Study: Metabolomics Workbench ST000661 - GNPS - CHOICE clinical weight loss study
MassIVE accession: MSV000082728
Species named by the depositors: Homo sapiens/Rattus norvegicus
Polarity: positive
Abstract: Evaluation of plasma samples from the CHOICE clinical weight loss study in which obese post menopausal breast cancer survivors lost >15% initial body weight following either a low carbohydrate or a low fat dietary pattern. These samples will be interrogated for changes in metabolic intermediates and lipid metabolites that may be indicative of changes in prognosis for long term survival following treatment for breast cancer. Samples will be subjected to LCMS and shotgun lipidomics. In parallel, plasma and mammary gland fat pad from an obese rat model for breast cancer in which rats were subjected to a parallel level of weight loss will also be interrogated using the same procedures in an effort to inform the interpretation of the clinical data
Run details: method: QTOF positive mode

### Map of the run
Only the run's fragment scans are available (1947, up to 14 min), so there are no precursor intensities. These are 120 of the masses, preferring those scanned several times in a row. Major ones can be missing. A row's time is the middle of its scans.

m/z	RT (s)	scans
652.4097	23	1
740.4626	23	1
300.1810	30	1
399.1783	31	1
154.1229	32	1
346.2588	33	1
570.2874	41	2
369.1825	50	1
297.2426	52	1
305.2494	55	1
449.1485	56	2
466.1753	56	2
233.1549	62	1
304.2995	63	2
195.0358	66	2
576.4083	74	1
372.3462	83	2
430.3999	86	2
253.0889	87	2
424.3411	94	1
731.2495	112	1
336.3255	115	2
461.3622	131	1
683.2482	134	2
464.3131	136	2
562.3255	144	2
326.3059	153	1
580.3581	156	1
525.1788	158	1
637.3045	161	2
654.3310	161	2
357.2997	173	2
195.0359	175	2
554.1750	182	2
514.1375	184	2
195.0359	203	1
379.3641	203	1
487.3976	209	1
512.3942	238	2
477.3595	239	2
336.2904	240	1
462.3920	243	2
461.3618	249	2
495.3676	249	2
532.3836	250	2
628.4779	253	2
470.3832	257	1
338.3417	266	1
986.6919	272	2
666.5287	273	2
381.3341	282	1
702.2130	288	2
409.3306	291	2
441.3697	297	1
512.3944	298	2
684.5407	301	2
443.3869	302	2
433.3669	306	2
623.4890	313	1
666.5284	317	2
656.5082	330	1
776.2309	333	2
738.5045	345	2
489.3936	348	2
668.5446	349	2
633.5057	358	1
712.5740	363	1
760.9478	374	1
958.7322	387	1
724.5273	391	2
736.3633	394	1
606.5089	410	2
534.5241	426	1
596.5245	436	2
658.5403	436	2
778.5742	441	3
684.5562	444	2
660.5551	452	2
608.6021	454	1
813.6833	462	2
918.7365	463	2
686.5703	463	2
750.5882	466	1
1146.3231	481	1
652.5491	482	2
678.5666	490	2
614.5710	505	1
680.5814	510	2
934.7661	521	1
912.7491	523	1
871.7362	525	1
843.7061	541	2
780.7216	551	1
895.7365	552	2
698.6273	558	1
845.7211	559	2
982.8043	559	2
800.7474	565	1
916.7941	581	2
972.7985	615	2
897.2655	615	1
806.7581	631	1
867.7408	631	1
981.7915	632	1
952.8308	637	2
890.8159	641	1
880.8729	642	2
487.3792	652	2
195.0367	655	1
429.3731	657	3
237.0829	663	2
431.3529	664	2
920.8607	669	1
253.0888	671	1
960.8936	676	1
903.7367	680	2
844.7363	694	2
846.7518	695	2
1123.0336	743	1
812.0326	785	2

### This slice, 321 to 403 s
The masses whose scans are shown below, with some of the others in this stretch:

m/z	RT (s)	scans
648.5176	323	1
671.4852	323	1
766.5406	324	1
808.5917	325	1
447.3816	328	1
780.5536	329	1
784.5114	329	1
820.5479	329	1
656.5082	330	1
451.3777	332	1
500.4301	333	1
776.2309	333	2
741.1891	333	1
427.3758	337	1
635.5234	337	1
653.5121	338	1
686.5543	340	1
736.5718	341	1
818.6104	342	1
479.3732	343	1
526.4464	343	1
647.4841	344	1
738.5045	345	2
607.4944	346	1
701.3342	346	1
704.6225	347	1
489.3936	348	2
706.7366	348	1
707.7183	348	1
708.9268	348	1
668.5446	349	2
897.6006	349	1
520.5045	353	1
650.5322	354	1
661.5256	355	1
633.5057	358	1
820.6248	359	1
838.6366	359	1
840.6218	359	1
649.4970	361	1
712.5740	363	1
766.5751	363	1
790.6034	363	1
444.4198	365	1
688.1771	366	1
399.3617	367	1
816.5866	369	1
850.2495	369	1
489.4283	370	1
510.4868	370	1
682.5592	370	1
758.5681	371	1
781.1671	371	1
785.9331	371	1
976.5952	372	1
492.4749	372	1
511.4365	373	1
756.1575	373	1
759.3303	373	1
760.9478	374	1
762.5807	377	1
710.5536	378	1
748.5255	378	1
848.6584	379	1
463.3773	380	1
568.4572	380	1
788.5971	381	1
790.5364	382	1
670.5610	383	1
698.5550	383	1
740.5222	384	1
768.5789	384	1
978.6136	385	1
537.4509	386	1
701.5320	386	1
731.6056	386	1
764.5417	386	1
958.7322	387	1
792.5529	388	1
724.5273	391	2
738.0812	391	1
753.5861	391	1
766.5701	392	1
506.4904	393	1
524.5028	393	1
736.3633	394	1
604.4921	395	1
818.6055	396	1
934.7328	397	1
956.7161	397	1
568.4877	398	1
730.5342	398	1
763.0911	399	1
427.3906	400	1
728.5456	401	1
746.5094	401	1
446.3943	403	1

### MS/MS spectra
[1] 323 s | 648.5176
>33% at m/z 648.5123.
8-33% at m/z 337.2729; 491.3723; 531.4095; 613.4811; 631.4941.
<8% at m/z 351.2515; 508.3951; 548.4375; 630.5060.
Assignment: Losses from the precursor: NH3 to 631.4941, H2O + NH3 to 613.4811.

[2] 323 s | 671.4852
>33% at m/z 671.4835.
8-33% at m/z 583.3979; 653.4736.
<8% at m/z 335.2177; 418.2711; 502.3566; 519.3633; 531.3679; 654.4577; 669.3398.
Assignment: Tentative composition C39H68NaO7+.
Peak formulas, by exact mass: 671.4835: C39H68NaO7+ (precursor); 653.4736: C39H66NaO6+ loss of H2O; 583.3979: C34H56NaO6+ loss of C5H12O

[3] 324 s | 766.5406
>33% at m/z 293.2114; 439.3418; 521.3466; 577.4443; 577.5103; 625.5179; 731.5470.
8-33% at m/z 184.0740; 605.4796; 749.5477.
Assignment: Ion formula C43H77NO8P+; adduct and structure open.

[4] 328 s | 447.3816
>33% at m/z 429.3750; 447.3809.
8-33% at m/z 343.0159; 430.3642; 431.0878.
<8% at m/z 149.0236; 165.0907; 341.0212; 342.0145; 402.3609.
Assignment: Losses from the precursor: CH3NO to 402.3609.

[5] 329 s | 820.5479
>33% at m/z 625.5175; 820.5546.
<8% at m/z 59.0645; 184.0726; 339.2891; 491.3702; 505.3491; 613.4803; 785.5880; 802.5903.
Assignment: Tentative composition C46H79NO9P+.

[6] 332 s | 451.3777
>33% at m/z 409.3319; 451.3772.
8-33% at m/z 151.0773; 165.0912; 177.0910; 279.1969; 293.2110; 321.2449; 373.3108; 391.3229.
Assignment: Tentative composition C28H51O4+. This scan alone may not settle the call.
Peak formulas, by exact mass: 451.3772: C28H51O4+ (precursor); 409.3319: C25H45O4+ loss of C3H6; 391.3229: C25H43O3+ loss of C3H8O; 373.3108: C25H41O2+; 321.2449: C20H33O3+; 293.2110: C18H29O3+; 279.1969: C17H27O3+; 177.0910: C11H13O2+; 165.0912: C10H13O2+

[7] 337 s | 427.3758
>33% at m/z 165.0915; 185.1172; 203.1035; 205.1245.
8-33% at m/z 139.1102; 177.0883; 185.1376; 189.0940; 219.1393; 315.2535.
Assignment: Ion formula C26H51O4+; adduct and structure open. This scan alone may not settle the call.

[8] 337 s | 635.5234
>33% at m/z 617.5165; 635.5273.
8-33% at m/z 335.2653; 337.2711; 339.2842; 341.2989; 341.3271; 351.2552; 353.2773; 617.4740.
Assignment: Tentative composition C39H71O6+.
Peak formulas, by exact mass: 635.5273: C39H71O6+ (precursor); 617.5165: C39H69O5+ loss of H2O; 351.2552: C21H35O4+

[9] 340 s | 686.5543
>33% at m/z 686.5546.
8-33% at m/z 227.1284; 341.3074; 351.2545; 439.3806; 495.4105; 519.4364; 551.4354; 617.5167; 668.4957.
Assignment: Not annotated.

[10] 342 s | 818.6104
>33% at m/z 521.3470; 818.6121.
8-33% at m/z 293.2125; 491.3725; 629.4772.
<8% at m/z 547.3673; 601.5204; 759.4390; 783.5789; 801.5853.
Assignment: Losses from the precursor: NH3 to 801.5853, H2O + NH3 to 783.5789.

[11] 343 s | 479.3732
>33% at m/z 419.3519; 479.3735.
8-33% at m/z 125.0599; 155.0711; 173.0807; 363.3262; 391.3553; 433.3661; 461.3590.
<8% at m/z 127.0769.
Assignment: Tentative composition C29H51O5+. This ion alone may not settle the call.
Peak formulas, by exact mass: 479.3735: C29H51O5+ (precursor); 419.3519: C27H47O3+ loss of C2H4O2; 363.3262: C24H43O2+; 173.0807: C8H13O4+; 155.0711: C8H11O3+; 125.0599: C7H9O2+

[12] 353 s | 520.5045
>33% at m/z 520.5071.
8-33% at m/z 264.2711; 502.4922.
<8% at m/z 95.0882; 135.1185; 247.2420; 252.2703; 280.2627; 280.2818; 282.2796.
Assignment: Ion formula C34H66NO2+; adduct and structure open. This scan alone may not settle the call.

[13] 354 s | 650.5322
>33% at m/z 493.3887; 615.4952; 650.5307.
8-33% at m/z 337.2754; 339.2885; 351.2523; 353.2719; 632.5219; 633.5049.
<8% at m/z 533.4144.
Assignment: Tentative formulas, best first: C34H72N3O8+ 0.43.

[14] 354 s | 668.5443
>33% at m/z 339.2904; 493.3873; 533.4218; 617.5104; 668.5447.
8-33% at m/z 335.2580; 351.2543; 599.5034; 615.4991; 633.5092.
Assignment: Tentative composition C39H74NO7+.

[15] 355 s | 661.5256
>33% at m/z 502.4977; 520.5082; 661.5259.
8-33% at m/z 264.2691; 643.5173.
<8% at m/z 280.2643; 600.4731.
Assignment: Likely the lipid PE-Cer 34:1;O2 (C36H73N2O6P, [M+H]+).
Peak formulas, by exact mass: 661.5259: C36H74N2O6P+ (precursor); 643.5173: C36H72N2O5P+ loss of H2O; 520.5082: C34H66NO2+; 502.4977: C34H64NO+; 280.2643: C18H34NO+; 264.2691: C18H34N+

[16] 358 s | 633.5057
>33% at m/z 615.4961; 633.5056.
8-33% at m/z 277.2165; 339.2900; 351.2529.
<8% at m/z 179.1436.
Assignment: Losses from the precursor: H2O to 615.4961. Tentative formulas, best first: C37H70NaO6+ 0.82. Top candidate: [M+Na]+ of C37H70O6. If C37H70NaO6+: fragments: 615.4961 C37H68NaO5+, 339.2900 C21H39O3+, 277.2165 C18H29O2+, 179.1436 C12H19O+.

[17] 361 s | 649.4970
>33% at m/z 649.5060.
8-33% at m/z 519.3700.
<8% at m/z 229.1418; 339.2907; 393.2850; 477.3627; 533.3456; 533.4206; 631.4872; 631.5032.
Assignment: Tentative composition C37H70NaO7+.
Peak formulas, by exact mass: 649.5060: C37H70NaO7+ (precursor); 533.4206: C31H58NaO5+; 519.3700: C29H52NaO6+; 393.2850: C20H41O7+; 339.2907: C21H39O3+; 229.1418: C10H22NaO4+

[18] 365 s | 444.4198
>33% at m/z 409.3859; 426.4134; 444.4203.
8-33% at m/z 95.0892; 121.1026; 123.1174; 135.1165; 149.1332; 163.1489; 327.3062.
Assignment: Ion formula C30H54NO+; adduct and structure open. This scan alone may not settle the call.
Peak formulas, by exact mass: 444.4203: C30H54NO+ (precursor); 409.3859: C30H49+ loss of H2O + NH3; 327.3062: C24H39+; 163.1489: C12H19+; 149.1332: C11H17+; 135.1165: C10H15+; 123.1174: C9H15+

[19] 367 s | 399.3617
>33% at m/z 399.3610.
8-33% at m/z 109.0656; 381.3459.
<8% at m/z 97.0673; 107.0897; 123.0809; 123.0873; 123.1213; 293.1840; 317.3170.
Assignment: Tentative composition C28H47O+. This spectrum alone may not be enough to confirm it.

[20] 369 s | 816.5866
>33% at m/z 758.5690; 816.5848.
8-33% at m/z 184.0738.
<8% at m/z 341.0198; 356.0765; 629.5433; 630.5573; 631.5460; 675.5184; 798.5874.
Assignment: Ion formula C48H83NO7P+; adduct and structure open. This scan alone may not settle the call. Some main peaks are unassigned, so the spectrum may be mixed.

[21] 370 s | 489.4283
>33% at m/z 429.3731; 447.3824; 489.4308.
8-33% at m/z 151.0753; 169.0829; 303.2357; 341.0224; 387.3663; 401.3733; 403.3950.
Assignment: Losses from the precursor: C3H6 to 447.3824. Tentative formulas, best first: C32H57O3+ 0.80. Top candidate: [M+H]+ of C32H56O3. If C32H57O3+: fragments: 447.3824 C29H51O3+, 429.3731 C29H49O2+, 403.3950 C28H51O+, 151.0753 C9H11O2+.

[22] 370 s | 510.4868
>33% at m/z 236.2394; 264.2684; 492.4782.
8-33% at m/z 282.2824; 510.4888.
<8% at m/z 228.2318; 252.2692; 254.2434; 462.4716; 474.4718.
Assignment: Level 3: Cer 32:1;O2 | C32H63NO3 | [M+H]+. Only the total of carbons and double bonds is known.
Peak formulas, by exact mass: 510.4888: C32H64NO3+ (precursor); 492.4782: C32H62NO2+ loss of H2O; 264.2684: C18H34N+; 252.2692: C17H34N+; 228.2318: C14H30NO+

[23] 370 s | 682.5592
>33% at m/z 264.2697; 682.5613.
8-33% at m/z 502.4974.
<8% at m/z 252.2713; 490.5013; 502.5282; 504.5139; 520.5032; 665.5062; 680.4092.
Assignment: Likely the lipid HexCer 34:1;O2 (C40H77NO8, [M+H-H2O]+).
Peak formulas, by exact mass: 682.5613: C40H76NO7+ (precursor); 504.5139: C34H66NO+; 502.4974: C34H64NO+; 490.5013: C33H64NO+; 264.2697: C18H34N+

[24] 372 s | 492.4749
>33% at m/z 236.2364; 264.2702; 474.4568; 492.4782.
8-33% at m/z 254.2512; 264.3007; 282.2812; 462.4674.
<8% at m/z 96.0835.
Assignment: Elutes with scan 22, and the two masses fit one molecule, C32H63NO3, as [M+H]+ there and [M+H-H2O]+ here. That would make the ion C32H62NO2+.
Peak formulas, by exact mass: 492.4782: C32H62NO2+ (precursor); 462.4674: C31H60NO+ loss of CH2O; 282.2812: C18H36NO+; 264.2702: C18H34N+

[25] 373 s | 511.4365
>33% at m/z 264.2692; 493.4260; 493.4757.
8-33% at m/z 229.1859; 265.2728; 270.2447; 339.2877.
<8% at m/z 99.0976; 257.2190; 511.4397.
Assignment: Tentative composition C31H59O5+. This scan alone may not settle the call. Some main peaks are unassigned, so the spectrum may be mixed.

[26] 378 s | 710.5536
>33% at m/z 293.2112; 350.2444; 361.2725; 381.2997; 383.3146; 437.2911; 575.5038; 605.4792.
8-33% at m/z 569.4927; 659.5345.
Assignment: Tentative formulas, best first: C39H77NNaO8+ 0.09.

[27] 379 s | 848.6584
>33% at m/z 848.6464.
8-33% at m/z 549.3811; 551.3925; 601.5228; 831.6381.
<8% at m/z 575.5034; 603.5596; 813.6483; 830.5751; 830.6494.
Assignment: Losses from the precursor: NH3 to 831.6381, H2O to 830.6494.

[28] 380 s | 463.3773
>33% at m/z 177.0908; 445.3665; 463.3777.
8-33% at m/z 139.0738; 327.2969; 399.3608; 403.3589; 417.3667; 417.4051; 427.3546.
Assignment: Tentative composition C29H51O4+. This ion alone may not settle the call.
Peak formulas, by exact mass: 463.3777: C29H51O4+ (precursor); 445.3665: C29H49O3+ loss of H2O; 403.3589: C27H47O2+ loss of C2H4O2; 177.0908: C11H13O2+

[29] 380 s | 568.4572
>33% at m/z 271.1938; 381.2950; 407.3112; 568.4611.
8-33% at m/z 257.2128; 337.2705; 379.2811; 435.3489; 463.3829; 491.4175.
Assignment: Tentative composition C33H62NO6+. Class: Glycerolipids. This scan alone may not settle the call.
Peak formulas, by exact mass: 568.4611: C33H62NO6+ (precursor); 463.3829: C32H49NO+•; 435.3489: C27H47O4+; 271.1938: C18H25NO+•; 257.2128: C15H29O3+

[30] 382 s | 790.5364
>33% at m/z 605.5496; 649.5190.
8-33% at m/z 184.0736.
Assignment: Tentative composition C45H77NO8P+.

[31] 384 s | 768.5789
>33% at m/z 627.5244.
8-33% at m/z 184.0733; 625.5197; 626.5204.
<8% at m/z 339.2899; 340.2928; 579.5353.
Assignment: Tentative composition C44H81NO7P+. The selected precursor is its M+2 isotope peak.

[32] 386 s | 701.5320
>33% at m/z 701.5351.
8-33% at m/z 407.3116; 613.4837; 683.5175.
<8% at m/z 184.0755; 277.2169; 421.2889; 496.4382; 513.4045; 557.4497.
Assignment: Tentative composition C43H73O7+. This scan alone may not settle the call.

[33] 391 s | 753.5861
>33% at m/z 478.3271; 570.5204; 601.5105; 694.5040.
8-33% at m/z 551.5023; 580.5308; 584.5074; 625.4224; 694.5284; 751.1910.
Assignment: Likely the lipid SM 36:1;O2 (C41H83N2O6P, [M+Na]+). This scan alone may not settle the call.
Peak formulas, by exact mass: 478.3271: C22H50NNaO6P+

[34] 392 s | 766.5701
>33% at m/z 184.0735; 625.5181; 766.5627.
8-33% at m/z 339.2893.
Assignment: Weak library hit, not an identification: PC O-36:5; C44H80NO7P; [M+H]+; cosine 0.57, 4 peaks.

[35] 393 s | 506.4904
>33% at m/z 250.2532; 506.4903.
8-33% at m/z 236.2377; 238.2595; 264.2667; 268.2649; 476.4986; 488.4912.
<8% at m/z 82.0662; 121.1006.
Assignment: Tentative formulas, best first: C33H64NO2+ 0.63. If C33H64NO2+: assigned product ions: 268.2649 C17H34NO+, 250.2532 C17H32N+, 236.2377 C16H30N+, 121.1006 C9H13+, 82.0662 C5H8N+.

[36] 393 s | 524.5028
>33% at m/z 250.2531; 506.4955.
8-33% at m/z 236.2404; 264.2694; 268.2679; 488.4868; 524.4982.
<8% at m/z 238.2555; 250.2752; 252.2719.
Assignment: Tentatively the lipid Cer 33:1;O2 (C33H65NO3, [M+H]+).
Peak formulas, by exact mass: 506.4955: C33H64NO2+ loss of H2O; 488.4868: C33H62NO+ loss of 2 H2O; 264.2694: C18H34N+; 250.2531: C17H32N+

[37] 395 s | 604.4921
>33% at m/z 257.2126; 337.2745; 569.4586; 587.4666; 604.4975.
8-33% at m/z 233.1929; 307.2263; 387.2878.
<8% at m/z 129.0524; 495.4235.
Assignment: C37H66NO5+; most likely C37H62O5 as [M+NH4]+. No structure assigned. Class: Glycerolipids.
Peak formulas, by exact mass: 604.4975: C37H66NO5+ (precursor); 587.4666: C37H63O5+ loss of NH3; 569.4586: C37H61O4+ loss of H2O + NH3; 495.4235: C34H55O2+; 337.2745: C21H37O3+; 307.2263: C19H31O3+; 257.2126: C15H29O3+

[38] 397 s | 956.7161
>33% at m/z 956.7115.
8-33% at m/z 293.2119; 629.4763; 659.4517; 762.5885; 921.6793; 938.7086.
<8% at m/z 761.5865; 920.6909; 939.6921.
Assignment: Losses from the precursor: NH3 to 939.6921, H2O to 938.7086.

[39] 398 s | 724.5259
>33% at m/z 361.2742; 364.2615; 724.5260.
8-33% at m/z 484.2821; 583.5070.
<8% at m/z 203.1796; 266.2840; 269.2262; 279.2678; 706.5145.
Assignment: Tentatively the lipid PE O-36:5 (C41H74NO7P, [M+H]+).
Peak formulas, by exact mass: 724.5260: C41H75NO7P+ (precursor); 583.5070: C39H67O3+; 484.2821: C25H43NO6P+; 364.2615: C18H39NO4P+; 361.2742: C23H37O3+; 279.2678: C19H35O+; 269.2262: C20H29+; 266.2840: C18H36N+; 203.1796: C15H23+

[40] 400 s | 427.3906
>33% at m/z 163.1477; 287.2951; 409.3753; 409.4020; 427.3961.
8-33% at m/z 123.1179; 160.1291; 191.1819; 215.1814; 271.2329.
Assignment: Fragments with one fitting formula: 163.1477 C12H19+, 123.1179 C9H15+.

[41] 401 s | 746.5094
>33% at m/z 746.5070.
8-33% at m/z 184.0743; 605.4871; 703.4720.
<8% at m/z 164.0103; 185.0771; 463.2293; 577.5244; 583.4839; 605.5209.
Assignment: Tentative composition C41H74NNaO7P+. Class: Glycerophospholipids. This scan alone may not settle the call.
Peak formulas, by exact mass: 746.5070: C41H74NNaO7P+ (precursor); 703.4720: C39H69NaO7P+ loss of C2H5N; 577.5244: C40H67NO+•

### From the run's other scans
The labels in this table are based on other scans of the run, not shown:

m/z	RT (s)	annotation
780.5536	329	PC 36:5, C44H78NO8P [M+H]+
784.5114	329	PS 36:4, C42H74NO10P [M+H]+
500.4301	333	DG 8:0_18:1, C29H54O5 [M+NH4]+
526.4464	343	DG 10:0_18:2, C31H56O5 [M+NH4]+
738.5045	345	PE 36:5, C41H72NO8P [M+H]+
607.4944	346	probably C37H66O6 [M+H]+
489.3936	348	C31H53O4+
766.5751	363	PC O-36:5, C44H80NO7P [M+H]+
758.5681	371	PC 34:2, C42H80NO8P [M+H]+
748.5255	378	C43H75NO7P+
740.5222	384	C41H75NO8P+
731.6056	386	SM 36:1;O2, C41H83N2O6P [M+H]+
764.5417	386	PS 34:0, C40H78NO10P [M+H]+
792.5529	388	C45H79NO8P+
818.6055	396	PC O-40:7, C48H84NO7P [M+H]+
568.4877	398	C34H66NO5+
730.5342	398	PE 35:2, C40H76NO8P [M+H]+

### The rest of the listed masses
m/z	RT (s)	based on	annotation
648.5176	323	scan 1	unlabelled
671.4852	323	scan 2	tentatively C39H68NaO7+
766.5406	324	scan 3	probably C43H77NO8P+
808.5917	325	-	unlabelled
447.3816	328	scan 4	unlabelled
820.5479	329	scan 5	tentatively C46H79NO9P+
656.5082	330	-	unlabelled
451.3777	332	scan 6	tentatively C28H51O4+
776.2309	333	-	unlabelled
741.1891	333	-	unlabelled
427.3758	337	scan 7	probably C26H51O4+
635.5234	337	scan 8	tentatively C39H71O6+
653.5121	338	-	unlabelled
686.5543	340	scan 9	unlabelled
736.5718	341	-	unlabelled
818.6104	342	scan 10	unlabelled
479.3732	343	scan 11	tentatively C29H51O5+
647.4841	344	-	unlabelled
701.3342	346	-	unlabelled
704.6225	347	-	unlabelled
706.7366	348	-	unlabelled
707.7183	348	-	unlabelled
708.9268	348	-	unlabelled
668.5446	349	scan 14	tentatively C39H74NO7+
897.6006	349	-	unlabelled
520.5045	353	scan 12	probably C34H66NO2+
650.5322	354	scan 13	unlabelled
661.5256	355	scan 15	likely PE-Cer 34:1;O2, C36H73N2O6P [M+H]+
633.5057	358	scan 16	unlabelled
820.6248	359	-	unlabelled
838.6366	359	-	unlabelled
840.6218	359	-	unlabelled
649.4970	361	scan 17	tentatively C37H70NaO7+
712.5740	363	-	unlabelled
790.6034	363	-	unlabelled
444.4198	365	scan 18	probably C30H54NO+
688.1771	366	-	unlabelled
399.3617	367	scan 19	tentatively C28H47O+
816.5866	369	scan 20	probably C48H83NO7P+ (the spectrum may be mixed)
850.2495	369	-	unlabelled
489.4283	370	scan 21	unlabelled
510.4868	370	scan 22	Cer 32:1;O2, C32H63NO3 [M+H]+
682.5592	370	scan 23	likely HexCer 34:1;O2, C40H77NO8 [M+H-H2O]+
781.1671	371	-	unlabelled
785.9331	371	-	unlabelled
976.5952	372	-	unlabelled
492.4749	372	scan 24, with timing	probably [M+H-H2O]+ of the molecule that gives 510.4868 (Cer 32:1;O2)
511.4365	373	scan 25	tentatively C31H59O5+ (the spectrum may be mixed)
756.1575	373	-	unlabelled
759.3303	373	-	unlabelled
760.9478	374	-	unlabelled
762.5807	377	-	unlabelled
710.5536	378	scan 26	unlabelled
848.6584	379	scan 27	unlabelled
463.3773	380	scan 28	tentatively C29H51O4+
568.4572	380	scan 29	tentatively C33H62NO6+
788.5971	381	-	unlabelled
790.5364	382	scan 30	tentatively C45H77NO8P+
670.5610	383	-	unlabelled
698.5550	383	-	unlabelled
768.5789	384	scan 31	perhaps an isotope peak of C44H81NO7P+
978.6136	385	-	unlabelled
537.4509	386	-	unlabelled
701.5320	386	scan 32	tentatively C43H73O7+
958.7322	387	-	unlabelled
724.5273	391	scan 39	tentatively PE O-36:5, C41H74NO7P [M+H]+
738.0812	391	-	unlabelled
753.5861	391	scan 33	likely SM 36:1;O2, C41H83N2O6P [M+Na]+
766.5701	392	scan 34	unlabelled
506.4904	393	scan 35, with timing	probably [M+H-H2O]+ of the molecule that gives 524.5028 (tentatively Cer 33:1;O2)
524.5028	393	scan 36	tentatively Cer 33:1;O2, C33H65NO3 [M+H]+
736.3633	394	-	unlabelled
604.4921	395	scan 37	probably C37H62O5 [M+NH4]+
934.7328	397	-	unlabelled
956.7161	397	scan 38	unlabelled
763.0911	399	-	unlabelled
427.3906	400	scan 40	unlabelled
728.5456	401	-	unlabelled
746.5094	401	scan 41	tentatively C41H74NNaO7P+
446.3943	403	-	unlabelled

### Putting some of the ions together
- At 370 s, 2 masses probably come from one molecule, Cer 32:1;O2 (C32H63NO3): 510.4868 [M+H]+ and 492.4749 [M+H-H2O]+.
- At 393 s, 2 masses probably come from one molecule, tentatively Cer 33:1;O2 (C33H65NO3): 524.5028 [M+H]+ and 506.4904 [M+H-H2O]+.